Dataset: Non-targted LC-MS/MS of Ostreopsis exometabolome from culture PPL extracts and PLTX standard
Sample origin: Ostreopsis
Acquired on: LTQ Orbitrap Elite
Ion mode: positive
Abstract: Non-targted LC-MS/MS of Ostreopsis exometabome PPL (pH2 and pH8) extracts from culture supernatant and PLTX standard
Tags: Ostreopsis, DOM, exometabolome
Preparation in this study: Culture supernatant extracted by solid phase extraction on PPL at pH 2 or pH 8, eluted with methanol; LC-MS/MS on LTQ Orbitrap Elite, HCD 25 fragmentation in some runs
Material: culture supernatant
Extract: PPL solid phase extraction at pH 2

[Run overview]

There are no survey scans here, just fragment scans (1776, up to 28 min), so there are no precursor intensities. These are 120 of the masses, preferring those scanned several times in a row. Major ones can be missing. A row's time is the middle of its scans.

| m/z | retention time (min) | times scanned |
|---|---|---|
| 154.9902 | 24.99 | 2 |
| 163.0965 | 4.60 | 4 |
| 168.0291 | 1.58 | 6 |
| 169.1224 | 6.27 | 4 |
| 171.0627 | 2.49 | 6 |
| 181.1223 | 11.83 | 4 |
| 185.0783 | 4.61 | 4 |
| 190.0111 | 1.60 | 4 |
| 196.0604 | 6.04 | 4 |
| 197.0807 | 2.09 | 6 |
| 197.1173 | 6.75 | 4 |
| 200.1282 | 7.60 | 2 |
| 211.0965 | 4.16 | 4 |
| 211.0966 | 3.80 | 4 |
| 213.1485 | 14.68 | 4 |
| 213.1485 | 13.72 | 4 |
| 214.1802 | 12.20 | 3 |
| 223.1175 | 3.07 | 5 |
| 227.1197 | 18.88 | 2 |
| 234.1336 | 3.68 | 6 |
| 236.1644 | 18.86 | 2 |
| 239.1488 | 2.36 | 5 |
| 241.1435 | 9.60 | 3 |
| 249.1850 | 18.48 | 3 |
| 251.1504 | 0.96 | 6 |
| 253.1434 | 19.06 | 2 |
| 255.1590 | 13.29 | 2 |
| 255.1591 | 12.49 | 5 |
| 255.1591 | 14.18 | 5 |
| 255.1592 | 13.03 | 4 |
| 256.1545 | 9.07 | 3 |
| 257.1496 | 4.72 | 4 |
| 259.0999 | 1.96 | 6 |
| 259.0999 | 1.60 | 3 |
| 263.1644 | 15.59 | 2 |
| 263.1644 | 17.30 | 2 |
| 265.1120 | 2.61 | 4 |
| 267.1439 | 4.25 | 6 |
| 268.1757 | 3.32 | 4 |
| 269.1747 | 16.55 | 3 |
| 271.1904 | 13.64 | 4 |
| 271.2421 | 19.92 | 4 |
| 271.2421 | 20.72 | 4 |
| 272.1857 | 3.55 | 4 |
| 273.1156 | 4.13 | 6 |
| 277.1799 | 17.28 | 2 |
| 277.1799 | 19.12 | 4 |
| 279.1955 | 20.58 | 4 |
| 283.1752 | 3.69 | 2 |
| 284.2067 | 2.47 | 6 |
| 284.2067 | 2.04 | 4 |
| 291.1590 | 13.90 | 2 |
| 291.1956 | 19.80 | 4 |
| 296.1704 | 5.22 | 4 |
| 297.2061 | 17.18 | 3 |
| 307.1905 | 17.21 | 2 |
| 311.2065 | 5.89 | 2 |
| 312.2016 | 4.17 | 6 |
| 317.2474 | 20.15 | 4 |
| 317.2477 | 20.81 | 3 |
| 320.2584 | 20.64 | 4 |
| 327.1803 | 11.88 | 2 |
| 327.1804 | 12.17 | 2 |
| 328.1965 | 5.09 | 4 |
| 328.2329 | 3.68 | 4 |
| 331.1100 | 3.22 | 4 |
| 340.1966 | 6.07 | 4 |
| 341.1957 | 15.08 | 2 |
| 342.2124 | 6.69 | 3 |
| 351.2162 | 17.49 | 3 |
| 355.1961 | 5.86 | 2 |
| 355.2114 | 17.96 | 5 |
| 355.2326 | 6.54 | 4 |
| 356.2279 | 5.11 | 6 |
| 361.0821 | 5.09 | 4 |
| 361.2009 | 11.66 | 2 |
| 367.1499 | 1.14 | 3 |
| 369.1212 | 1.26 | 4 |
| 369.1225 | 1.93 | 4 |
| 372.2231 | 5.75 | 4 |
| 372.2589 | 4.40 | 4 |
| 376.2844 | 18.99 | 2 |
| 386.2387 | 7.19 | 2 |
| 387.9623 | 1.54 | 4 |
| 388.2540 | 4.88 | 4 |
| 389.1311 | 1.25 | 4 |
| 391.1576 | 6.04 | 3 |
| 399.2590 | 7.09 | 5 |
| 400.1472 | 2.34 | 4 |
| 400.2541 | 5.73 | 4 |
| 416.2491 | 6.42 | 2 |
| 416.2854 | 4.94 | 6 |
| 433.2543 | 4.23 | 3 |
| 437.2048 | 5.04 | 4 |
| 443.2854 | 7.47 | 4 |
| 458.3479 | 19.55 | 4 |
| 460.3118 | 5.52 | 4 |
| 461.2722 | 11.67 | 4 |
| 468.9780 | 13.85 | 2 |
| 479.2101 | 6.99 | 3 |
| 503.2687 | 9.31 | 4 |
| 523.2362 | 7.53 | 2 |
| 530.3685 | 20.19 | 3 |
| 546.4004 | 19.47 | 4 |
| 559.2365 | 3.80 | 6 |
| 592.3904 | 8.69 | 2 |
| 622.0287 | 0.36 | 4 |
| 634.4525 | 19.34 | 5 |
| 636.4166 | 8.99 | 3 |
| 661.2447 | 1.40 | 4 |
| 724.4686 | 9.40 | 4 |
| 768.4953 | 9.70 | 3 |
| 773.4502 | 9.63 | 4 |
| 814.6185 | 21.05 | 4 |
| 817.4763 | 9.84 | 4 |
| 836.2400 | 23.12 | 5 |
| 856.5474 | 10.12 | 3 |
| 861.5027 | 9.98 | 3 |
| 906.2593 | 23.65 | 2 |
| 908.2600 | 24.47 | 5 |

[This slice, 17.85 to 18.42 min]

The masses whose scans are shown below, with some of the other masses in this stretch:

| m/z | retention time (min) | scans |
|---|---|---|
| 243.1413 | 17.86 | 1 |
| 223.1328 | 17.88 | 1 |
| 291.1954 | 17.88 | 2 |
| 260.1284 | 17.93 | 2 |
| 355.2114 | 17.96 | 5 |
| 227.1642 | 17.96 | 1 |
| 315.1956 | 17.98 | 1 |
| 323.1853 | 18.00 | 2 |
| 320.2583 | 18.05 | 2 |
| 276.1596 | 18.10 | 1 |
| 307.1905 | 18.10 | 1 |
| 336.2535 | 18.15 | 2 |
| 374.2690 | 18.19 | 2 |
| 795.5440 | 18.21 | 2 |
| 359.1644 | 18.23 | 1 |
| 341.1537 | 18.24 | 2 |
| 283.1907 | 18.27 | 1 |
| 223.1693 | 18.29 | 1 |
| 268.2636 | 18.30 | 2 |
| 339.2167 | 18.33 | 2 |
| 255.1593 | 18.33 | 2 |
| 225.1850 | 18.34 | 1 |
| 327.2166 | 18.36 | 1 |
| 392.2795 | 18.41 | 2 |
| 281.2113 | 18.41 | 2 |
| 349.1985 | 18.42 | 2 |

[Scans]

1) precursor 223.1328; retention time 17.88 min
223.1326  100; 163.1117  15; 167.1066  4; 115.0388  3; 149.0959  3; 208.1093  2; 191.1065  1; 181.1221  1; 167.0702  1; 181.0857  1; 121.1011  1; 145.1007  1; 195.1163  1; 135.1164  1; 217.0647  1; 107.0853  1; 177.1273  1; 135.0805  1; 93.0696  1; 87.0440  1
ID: The ion is C13H19O3+. Confidence 1.00.
Assigned peaks:
  223.1326 C13H19O3+ (precursor)
  208.1093 C12H16O3+•
  191.1065 C12H15O2+ (CH4O lost)
  181.1221 C11H17O2+ (C2H2O lost)
  181.0857 C10H13O3+ (C3H6 lost)
  177.1273 C12H17O+ (CH2O2 lost)
  167.1066 C10H15O2+ (C3H4O lost)
  167.0702 C9H11O3+ (C4H8 lost)
  163.1117 C11H15O+ (C2H4O2 lost)
  149.0959 C10H13O+ (C3H6O2 lost)
  145.1007 C11H13+ (C2H6O3 lost)
  135.1164 C10H15+ (C3H4O3 lost)
  135.0805 C9H11O+ (C4H8O2 lost)
  121.1011 C9H13+ (C4H6O3 lost)
  115.0388 C5H7O3+ (C8H12 lost)
  107.0853 C8H11+ (C5H8O3 lost)
  93.0696 C7H9+ (C6H10O3 lost)

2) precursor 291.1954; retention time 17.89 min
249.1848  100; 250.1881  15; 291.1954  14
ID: The ion is C18H27O3+. Confidence 0.99.
Assigned peaks:
  291.1954 C18H27O3+ (precursor)
  249.1848 C16H25O2+ (C2H2O lost)

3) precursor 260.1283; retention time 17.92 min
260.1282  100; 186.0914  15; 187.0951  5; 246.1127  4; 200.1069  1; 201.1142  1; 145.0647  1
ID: The ion is C15H18NO3+. Confidence 0.99.
Assigned peaks:
  260.1282 C15H18NO3+ (precursor)
  246.1127 C14H16NO3+ (CH2 lost)
  200.1069 C13H14NO+ (C2H4O2 lost)
  186.0914 C12H12NO+ (C3H6O2 lost)

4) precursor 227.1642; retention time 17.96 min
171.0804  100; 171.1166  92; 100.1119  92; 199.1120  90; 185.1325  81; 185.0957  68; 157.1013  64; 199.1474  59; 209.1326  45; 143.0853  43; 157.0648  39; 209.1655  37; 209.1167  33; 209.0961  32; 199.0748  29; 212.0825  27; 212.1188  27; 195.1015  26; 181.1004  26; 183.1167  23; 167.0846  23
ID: The ion is C13H23O3+. This scan alone may not settle the call.

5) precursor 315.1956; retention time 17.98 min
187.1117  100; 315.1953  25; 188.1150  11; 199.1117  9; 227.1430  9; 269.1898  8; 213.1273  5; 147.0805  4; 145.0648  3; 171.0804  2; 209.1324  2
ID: C20H26O3, seen as [M+H]+. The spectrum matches 1,4a-dimethyl-9-oxo-7-propan-2-yl-3,4,10,10a-tetrahydro-2H-phenanthrene-1-carboxylic acid, CC(C)c1ccc2c(c1)C(=O)CC1C(C)(C(=O)O)CCCC21C (MSI level 2). Compound class: Lipids and lipid-like molecules / Prenol lipids.
Assigned peaks:
  315.1953 C20H27O3+ (precursor)
  269.1898 C19H25O+ (CH2O2 lost)
  227.1430 C16H19O+ (C4H8O2 lost)
  213.1273 C15H17O+ (C5H10O2 lost)
  209.1324 C16H17+ (C4H10O3 lost)
  199.1117 C14H15O+ (C6H12O2 lost)
  187.1117 C13H15O+ (C7H12O2 lost)
  171.0804 C12H11O+ (C8H16O2 lost)
  147.0805 C10H11O+ (C10H16O2 lost)
  145.0648 C10H9O+ (C10H18O2 lost)

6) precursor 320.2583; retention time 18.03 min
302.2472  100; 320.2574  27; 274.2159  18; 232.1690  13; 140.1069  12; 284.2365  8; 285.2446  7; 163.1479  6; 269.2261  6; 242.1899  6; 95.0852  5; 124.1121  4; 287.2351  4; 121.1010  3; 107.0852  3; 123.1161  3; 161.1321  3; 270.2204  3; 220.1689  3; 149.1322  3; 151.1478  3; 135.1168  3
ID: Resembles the [M+H-H2O]+ spectrum of FA 18:2 (m/z 263.2369); the precursor differs by +C2H3NO. Ion formula C20H34NO2+. Treat the relationship as a lead only.
Assigned peaks:
  320.2574 C20H34NO2+ (precursor)
  302.2472 C20H32NO+ (H2O lost)
  274.2159 C18H28NO+ (C2H6O lost)
  232.1690 C15H22NO+ (C5H12O lost)
  220.1689 C14H22NO+ (C6H12O lost)
  163.1479 C12H19+ (C8H15NO2 lost)
  161.1321 C12H17+ (C8H17NO2 lost)
  151.1478 C11H19+ (C9H15NO2 lost)
  149.1322 C11H17+ (C9H17NO2 lost)
  135.1168 C10H15+ (C10H19NO2 lost)
  123.1161 C9H15+ (C11H19NO2 lost)
  121.1010 C9H13+ (C11H21NO2 lost)
  107.0852 C8H11+
  95.0852 C7H11+

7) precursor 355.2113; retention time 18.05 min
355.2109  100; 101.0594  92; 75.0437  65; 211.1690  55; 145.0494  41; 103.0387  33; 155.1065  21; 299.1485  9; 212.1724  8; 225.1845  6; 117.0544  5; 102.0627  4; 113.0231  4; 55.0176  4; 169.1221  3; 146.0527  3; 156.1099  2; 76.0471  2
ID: Best ion formula, uncertain: C19H31O6+. Confidence 0.51.
Assigned peaks:
  355.2109 C19H31O6+ (precursor)
  299.1485 C15H23O6+ (C4H8 lost)
  225.1845 C14H25O2+ (C5H6O4 lost)
  211.1690 C13H23O2+ (C6H8O4 lost)
  155.1065 C9H15O2+
  145.0494 C6H9O4+
  117.0544 C5H9O3+
  113.0231 C5H5O3+
  103.0387 C4H7O3+
  101.0594 C5H9O2+
  75.0437 C3H7O2+
  55.0176 C3H3O+

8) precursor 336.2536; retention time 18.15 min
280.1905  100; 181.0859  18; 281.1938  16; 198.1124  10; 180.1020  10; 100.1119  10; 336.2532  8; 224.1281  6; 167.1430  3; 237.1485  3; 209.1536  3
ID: C20H34NO3+; most likely C20H33NO3 as [M+H]+. No structure assigned. Confidence 0.97.
Assigned peaks:
  336.2532 C20H34NO3+ (precursor)
  280.1905 C16H26NO3+ (C4H8 lost)
  224.1281 C12H18NO3+ (C8H16 lost)
  198.1124 C10H16NO3+ (C10H18 lost)
  181.0859 C10H13O3+ (C10H21N lost)
  180.1020 C10H14NO2+ (C10H20O lost)
  100.1119 C6H14N+

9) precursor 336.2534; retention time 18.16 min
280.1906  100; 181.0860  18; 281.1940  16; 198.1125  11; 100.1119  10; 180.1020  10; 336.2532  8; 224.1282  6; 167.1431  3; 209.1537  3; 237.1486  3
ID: C20H34NO3+; most likely C20H33NO3 as [M+H]+. No structure assigned. Confidence 0.97.
Assigned peaks:
  336.2532 C20H34NO3+ (precursor)
  280.1906 C16H26NO3+ (C4H8 lost)
  224.1282 C12H18NO3+ (C8H16 lost)
  198.1125 C10H16NO3+ (C10H18 lost)
  181.0860 C10H13O3+ (C10H21N lost)
  180.1020 C10H14NO2+ (C10H20O lost)
  100.1119 C6H14N+

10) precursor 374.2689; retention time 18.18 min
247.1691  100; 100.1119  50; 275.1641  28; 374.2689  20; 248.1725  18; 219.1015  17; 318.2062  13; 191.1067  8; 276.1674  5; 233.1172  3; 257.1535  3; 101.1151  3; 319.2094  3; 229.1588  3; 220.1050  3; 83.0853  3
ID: C23H36NO3+; most likely C23H35NO3 as [M+H]+. No structure assigned. Confidence 0.88.
Assigned peaks:
  374.2689 C23H36NO3+ (precursor)
  318.2062 C19H28NO3+ (C4H8 lost)
  275.1641 C17H23O3+ (C6H13N lost)
  247.1691 C16H23O2+ (C7H13NO lost)
  219.1015 C13H15O3+ (C10H21N lost)
  191.1067 C12H15O2+ (C11H21NO lost)
  100.1119 C6H14N+

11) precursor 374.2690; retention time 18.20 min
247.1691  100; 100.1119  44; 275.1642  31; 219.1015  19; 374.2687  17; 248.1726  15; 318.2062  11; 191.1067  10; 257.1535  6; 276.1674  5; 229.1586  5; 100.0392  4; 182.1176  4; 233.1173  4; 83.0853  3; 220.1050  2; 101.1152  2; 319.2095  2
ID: C23H36NO3+; most likely C23H35NO3 as [M+H]+. No structure assigned. Confidence 0.88.
Assigned peaks:
  374.2687 C23H36NO3+ (precursor)
  318.2062 C19H28NO3+ (C4H8 lost)
  275.1642 C17H23O3+ (C6H13N lost)
  257.1535 C17H21O2+ (C6H15NO lost)
  247.1691 C16H23O2+ (C7H13NO lost)
  229.1586 C16H21O+ (C7H15NO2 lost)
  219.1015 C13H15O3+ (C10H21N lost)
  191.1067 C12H15O2+ (C11H21NO lost)
  100.1119 C6H14N+
  100.0392 C4H6NO2+

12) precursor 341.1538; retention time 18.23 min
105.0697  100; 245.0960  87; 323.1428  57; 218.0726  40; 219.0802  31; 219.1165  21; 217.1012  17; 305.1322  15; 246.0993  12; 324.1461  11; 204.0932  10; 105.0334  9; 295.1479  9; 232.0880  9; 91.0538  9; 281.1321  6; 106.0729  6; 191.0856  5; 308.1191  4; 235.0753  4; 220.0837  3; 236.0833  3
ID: The ion is C24H21O2+. Confidence 0.99.
Assigned peaks:
  323.1428 C24H19O+ (H2O lost)
  305.1322 C24H17+ (2 H2O lost)
  295.1479 C23H19+ (CH2O2 lost)
  281.1321 C22H17+ (C2H4O2 lost)
  245.0960 C18H13O+ (C6H8O lost)
  235.0753 C16H11O2+ (C8H10 lost)
  219.1165 C17H15+ (C7H6O2 lost)
  219.0802 C16H11O+ (C8H10O lost)
  218.0726 C16H10O+•
  217.1012 C17H13+ (C7H8O2 lost)
  191.0856 C15H11+ (C9H10O2 lost)
  105.0697 C8H9+
  105.0334 C7H5O+
  91.0538 C7H7+

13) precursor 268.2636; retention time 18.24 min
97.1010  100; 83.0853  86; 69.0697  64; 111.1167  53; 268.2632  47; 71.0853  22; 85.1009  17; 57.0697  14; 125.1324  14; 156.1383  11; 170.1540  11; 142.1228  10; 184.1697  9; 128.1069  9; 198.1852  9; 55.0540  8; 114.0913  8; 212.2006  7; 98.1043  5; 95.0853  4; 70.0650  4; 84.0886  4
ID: The ion is C17H34NO+. Confidence 1.00.
Assigned peaks:
  268.2632 C17H34NO+ (precursor)
  212.2006 C13H26NO+ (C4H8 lost)
  198.1852 C12H24NO+ (C5H10 lost)
  184.1697 C11H22NO+ (C6H12 lost)
  170.1540 C10H20NO+ (C7H14 lost)
  156.1383 C9H18NO+ (C8H16 lost)
  142.1228 C8H16NO+ (C9H18 lost)
  128.1069 C7H14NO+ (C10H20 lost)
  125.1324 C9H17+ (C8H17NO lost)
  114.0913 C6H12NO+ (C11H22 lost)
  111.1167 C8H15+ (C9H19NO lost)
  97.1010 C7H13+ (C10H21NO lost)
  85.1009 C6H13+ (C11H21NO lost)
  83.0853 C6H11+ (C11H23NO lost)
  71.0853 C5H11+ (C12H23NO lost)
  69.0697 C5H9+ (C12H25NO lost)
  57.0697 C4H9+
  55.0540 C4H7+

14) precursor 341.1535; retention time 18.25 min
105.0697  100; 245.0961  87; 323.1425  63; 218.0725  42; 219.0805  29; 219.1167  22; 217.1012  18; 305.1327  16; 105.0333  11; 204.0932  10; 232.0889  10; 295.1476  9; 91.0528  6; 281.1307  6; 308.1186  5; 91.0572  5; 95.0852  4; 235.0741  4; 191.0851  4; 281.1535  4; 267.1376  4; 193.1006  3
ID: The ion is C24H21O2+. Confidence 0.99.
Assigned peaks:
  323.1425 C24H19O+ (H2O lost)
  305.1327 C24H17+ (2 H2O lost)
  295.1476 C23H19+ (CH2O2 lost)
  245.0961 C18H13O+ (C6H8O lost)
  219.1167 C17H15+ (C7H6O2 lost)
  219.0805 C16H11O+ (C8H10O lost)
  218.0725 C16H10O+•
  217.1012 C17H13+ (C7H8O2 lost)
  105.0697 C8H9+
  105.0333 C7H5O+
  95.0852 C7H11+

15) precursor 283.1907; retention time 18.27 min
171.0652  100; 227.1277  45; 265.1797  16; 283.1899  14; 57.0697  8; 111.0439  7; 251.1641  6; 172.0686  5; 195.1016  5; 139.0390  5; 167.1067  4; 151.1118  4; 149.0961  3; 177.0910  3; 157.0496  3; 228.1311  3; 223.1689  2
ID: C16H27O4+; most likely C16H26O4 as [M+H]+. No structure assigned. Confidence 0.97.
Assigned peaks:
  283.1899 C16H27O4+ (precursor)
  265.1797 C16H25O3+ (H2O lost)
  251.1641 C15H23O3+ (CH4O lost)
  227.1277 C12H19O4+ (C4H8 lost)
  195.1016 C11H15O3+ (C5H12O lost)
  171.0652 C8H11O4+ (C8H16 lost)
  167.1067 C10H15O2+ (C6H12O2 lost)
  151.1118 C10H15O+ (C6H12O3 lost)
  139.0390 C7H7O3+ (C9H20O lost)
  111.0439 C6H7O2+ (C10H20O2 lost)
  57.0697 C4H9+

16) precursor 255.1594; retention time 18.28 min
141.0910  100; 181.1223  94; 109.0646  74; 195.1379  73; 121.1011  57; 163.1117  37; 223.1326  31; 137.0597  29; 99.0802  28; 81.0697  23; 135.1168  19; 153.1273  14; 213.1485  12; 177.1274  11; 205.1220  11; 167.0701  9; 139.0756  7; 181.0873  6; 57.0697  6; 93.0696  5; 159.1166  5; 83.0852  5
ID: The ion is C14H23O4+. Confidence 1.00.
Assigned peaks:
  223.1326 C13H19O3+ (CH4O lost)
  213.1485 C12H21O3+ (C2H2O lost)
  205.1220 C13H17O2+
  195.1379 C12H19O2+ (C2H4O2 lost)
  181.1223 C11H17O2+ (C3H6O2 lost)
  177.1274 C12H17O+ (C2H6O3 lost)
  167.0701 C9H11O3+ (C5H12O lost)
  163.1117 C11H15O+ (C3H8O3 lost)
  159.1166 C12H15+
  153.1273 C10H17O+ (C4H6O3 lost)
  141.0910 C8H13O2+ (C6H10O2 lost)
  139.0756 C8H11O2+ (C6H12O2 lost)
  137.0597 C8H9O2+ (C6H14O2 lost)
  135.1168 C10H15+ (C4H8O4 lost)
  121.1011 C9H13+ (C5H10O4 lost)
  109.0646 C7H9O+ (C7H14O3 lost)
  99.0802 C6H11O+ (C8H12O3 lost)
  93.0696 C7H9+ (C7H14O4 lost)
  83.0852 C6H11+ (C8H12O4 lost)
  81.0697 C6H9+ (C8H14O4 lost)
  57.0697 C4H9+ (C10H14O4 lost)

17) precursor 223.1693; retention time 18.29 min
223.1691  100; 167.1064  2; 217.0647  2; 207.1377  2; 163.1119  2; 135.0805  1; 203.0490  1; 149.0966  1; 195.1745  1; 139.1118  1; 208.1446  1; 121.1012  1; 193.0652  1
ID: C14H23O2+; most likely C14H22O2 as [M+H]+. No structure assigned. Confidence 0.96.
Structure candidates for C14H22O2 [M+H]+, most likely first:
  2,5-Di-tert-butylhydroquinone, CC(C)(C)c1cc(O)c(C(C)(C)C)cc1O, p=19%
  2,6-Di-tert-butylhydroquinone, CC(C)(C)c1cc(O)cc(C(C)(C)C)c1O, p=5%
  2,3-ditert-butyl-5-methylpyran-4-one, Cc1coc(C(C)(C)C)c(C(C)(C)C)c1=O, p=5%
  none of these, p=71%
Assigned peaks:
  223.1691 C14H23O2+ (precursor)
  208.1446 C13H20O2+•
  207.1377 C13H19O2+ (CH4 lost)
  195.1745 C13H23O+ (CO lost)
  167.1064 C10H15O2+ (C4H8 lost)
  163.1119 C11H15O+ (C3H8O lost)
  149.0966 C10H13O+ (C4H10O lost)
  139.1118 C9H15O+ (C5H8O lost)
  135.0805 C9H11O+ (C5H12O lost)
  121.1012 C9H13+ (C5H10O2 lost)

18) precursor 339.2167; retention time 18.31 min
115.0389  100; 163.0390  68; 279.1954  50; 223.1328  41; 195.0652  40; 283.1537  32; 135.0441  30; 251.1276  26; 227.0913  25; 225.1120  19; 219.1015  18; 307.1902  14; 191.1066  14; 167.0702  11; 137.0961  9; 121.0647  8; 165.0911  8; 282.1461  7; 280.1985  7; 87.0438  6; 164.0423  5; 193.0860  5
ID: C19H31O5+; most likely C19H30O5 as [M+H]+. No structure assigned. Confidence 0.91.
Assigned peaks:
  307.1902 C18H27O4+ (CH4O lost)
  283.1537 C15H23O5+ (C4H8 lost)
  279.1954 C17H27O3+ (C2H4O2 lost)
  251.1276 C14H19O4+ (C5H12O lost)
  227.0913 C11H15O5+ (C8H16 lost)
  225.1120 C12H17O4+ (C7H14O lost)
  223.1328 C13H19O3+ (C6H12O2 lost)
  195.0652 C10H11O4+ (C9H20O lost)
  193.0860 C11H13O3+ (C8H18O2 lost)
  191.1066 C12H15O2+ (C7H16O3 lost)
  167.0702 C9H11O3+ (C10H20O2 lost)
  165.0911 C10H13O2+ (C9H18O3 lost)
  163.0390 C9H7O3+
  137.0961 C9H13O+
  135.0441 C8H7O2+
  121.0647 C8H9O+
  115.0389 C5H7O3+
  87.0438 C4H7O2+

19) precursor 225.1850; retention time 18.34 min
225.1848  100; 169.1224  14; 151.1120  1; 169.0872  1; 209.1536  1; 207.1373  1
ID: C14H25O2+; most likely C14H24O2 as [M+H]+. No structure assigned. Confidence 0.84.
Assigned peaks:
  225.1848 C14H25O2+ (precursor)
  209.1536 C13H21O2+ (CH4 lost)
  169.1224 C10H17O2+ (C4H8 lost)
  151.1120 C10H15O+ (C4H10O lost)

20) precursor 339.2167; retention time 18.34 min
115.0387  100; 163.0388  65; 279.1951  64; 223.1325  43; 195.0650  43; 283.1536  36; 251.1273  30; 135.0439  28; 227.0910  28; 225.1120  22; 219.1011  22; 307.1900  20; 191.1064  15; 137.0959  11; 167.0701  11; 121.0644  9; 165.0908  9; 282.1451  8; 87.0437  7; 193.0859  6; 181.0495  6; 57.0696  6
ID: C19H31O5+; most likely C19H30O5 as [M+H]+. No structure assigned. Confidence 0.91.
Assigned peaks:
  307.1900 C18H27O4+ (CH4O lost)
  283.1536 C15H23O5+ (C4H8 lost)
  279.1951 C17H27O3+ (C2H4O2 lost)
  251.1273 C14H19O4+ (C5H12O lost)
  227.0910 C11H15O5+ (C8H16 lost)
  225.1120 C12H17O4+ (C7H14O lost)
  223.1325 C13H19O3+ (C6H12O2 lost)
  195.0650 C10H11O4+ (C9H20O lost)
  193.0859 C11H13O3+ (C8H18O2 lost)
  191.1064 C12H15O2+ (C7H16O3 lost)
  181.0495 C9H9O4+ (C10H22O lost)
  167.0701 C9H11O3+ (C10H20O2 lost)
  165.0908 C10H13O2+ (C9H18O3 lost)
  163.0388 C9H7O3+
  137.0959 C9H13O+
  135.0439 C8H7O2+
  121.0644 C8H9O+
  115.0387 C5H7O3+
  87.0437 C4H7O2+
  57.0696 C4H9+

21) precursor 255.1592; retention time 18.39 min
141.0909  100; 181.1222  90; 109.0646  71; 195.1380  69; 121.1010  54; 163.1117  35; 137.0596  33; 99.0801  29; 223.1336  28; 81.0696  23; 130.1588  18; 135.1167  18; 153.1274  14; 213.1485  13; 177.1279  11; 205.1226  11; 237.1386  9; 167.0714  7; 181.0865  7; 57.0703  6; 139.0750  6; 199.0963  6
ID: The ion is C14H23O4+. Confidence 1.00.
Assigned peaks:
  223.1336 C13H19O3+ (CH4O lost)
  213.1485 C12H21O3+ (C2H2O lost)
  205.1226 C13H17O2+
  199.0963 C10H15O4+ (C4H8 lost)
  195.1380 C12H19O2+ (C2H4O2 lost)
  181.1222 C11H17O2+ (C3H6O2 lost)
  181.0865 C10H13O3+ (C4H10O lost)
  177.1279 C12H17O+ (C2H6O3 lost)
  163.1117 C11H15O+ (C3H8O3 lost)
  153.1274 C10H17O+ (C4H6O3 lost)
  141.0909 C8H13O2+ (C6H10O2 lost)
  139.0750 C8H11O2+ (C6H12O2 lost)
  137.0596 C8H9O2+ (C6H14O2 lost)
  135.1167 C10H15+ (C4H8O4 lost)
  121.1010 C9H13+ (C5H10O4 lost)
  109.0646 C7H9O+ (C7H14O3 lost)
  99.0801 C6H11O+ (C8H12O3 lost)
  81.0696 C6H9+ (C8H14O4 lost)
  57.0703 C4H9+ (C10H14O4 lost)

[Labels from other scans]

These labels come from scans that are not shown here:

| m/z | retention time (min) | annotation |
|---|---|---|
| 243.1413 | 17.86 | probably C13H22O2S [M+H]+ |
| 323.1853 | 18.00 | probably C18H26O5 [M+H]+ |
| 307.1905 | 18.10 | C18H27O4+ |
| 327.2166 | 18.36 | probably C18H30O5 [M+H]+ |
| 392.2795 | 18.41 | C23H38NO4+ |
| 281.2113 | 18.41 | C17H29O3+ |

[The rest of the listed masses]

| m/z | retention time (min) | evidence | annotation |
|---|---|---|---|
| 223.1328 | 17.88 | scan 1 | C13H19O3+ |
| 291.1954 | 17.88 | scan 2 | C18H27O3+ |
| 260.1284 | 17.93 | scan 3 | C15H18NO3+ |
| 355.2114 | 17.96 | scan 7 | tentatively C19H31O6+ |
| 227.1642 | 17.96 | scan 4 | probably C13H23O3+ |
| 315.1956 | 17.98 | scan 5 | putatively 1,4a-dimethyl-9-oxo-7-propan-2-yl-3,4,10,10a-tetrahydro-2H-phenanthrene-1-carboxylic acid, C20H26O3 [M+H]+ |
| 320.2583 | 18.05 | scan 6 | C20H34NO2+ |
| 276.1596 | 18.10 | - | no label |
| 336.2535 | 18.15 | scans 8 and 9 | probably C20H33NO3 [M+H]+ |
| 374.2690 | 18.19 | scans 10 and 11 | probably C23H35NO3 [M+H]+ |
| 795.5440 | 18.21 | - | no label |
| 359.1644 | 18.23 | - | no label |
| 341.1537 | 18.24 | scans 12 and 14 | C24H21O2+ |
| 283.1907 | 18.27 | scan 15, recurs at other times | probably C16H26O4 [M+H]+ (perhaps background, or a peak's tail) |
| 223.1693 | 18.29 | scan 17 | probably C14H22O2 [M+H]+ |
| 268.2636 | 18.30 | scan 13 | C17H34NO+ |
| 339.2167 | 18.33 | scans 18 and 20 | probably C19H30O5 [M+H]+ |
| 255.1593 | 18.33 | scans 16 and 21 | C14H23O4+ |
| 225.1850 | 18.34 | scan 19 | probably C14H24O2 [M+H]+ |
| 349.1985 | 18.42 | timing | probably [M+Na]+ of the molecule that gives 327.2166 (C18H30O5) |

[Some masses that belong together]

- At 18.36 min, 2 masses probably come from one molecule, C18H30O5: 327.2166 [M+H]+ and 349.1985 [M+Na]+.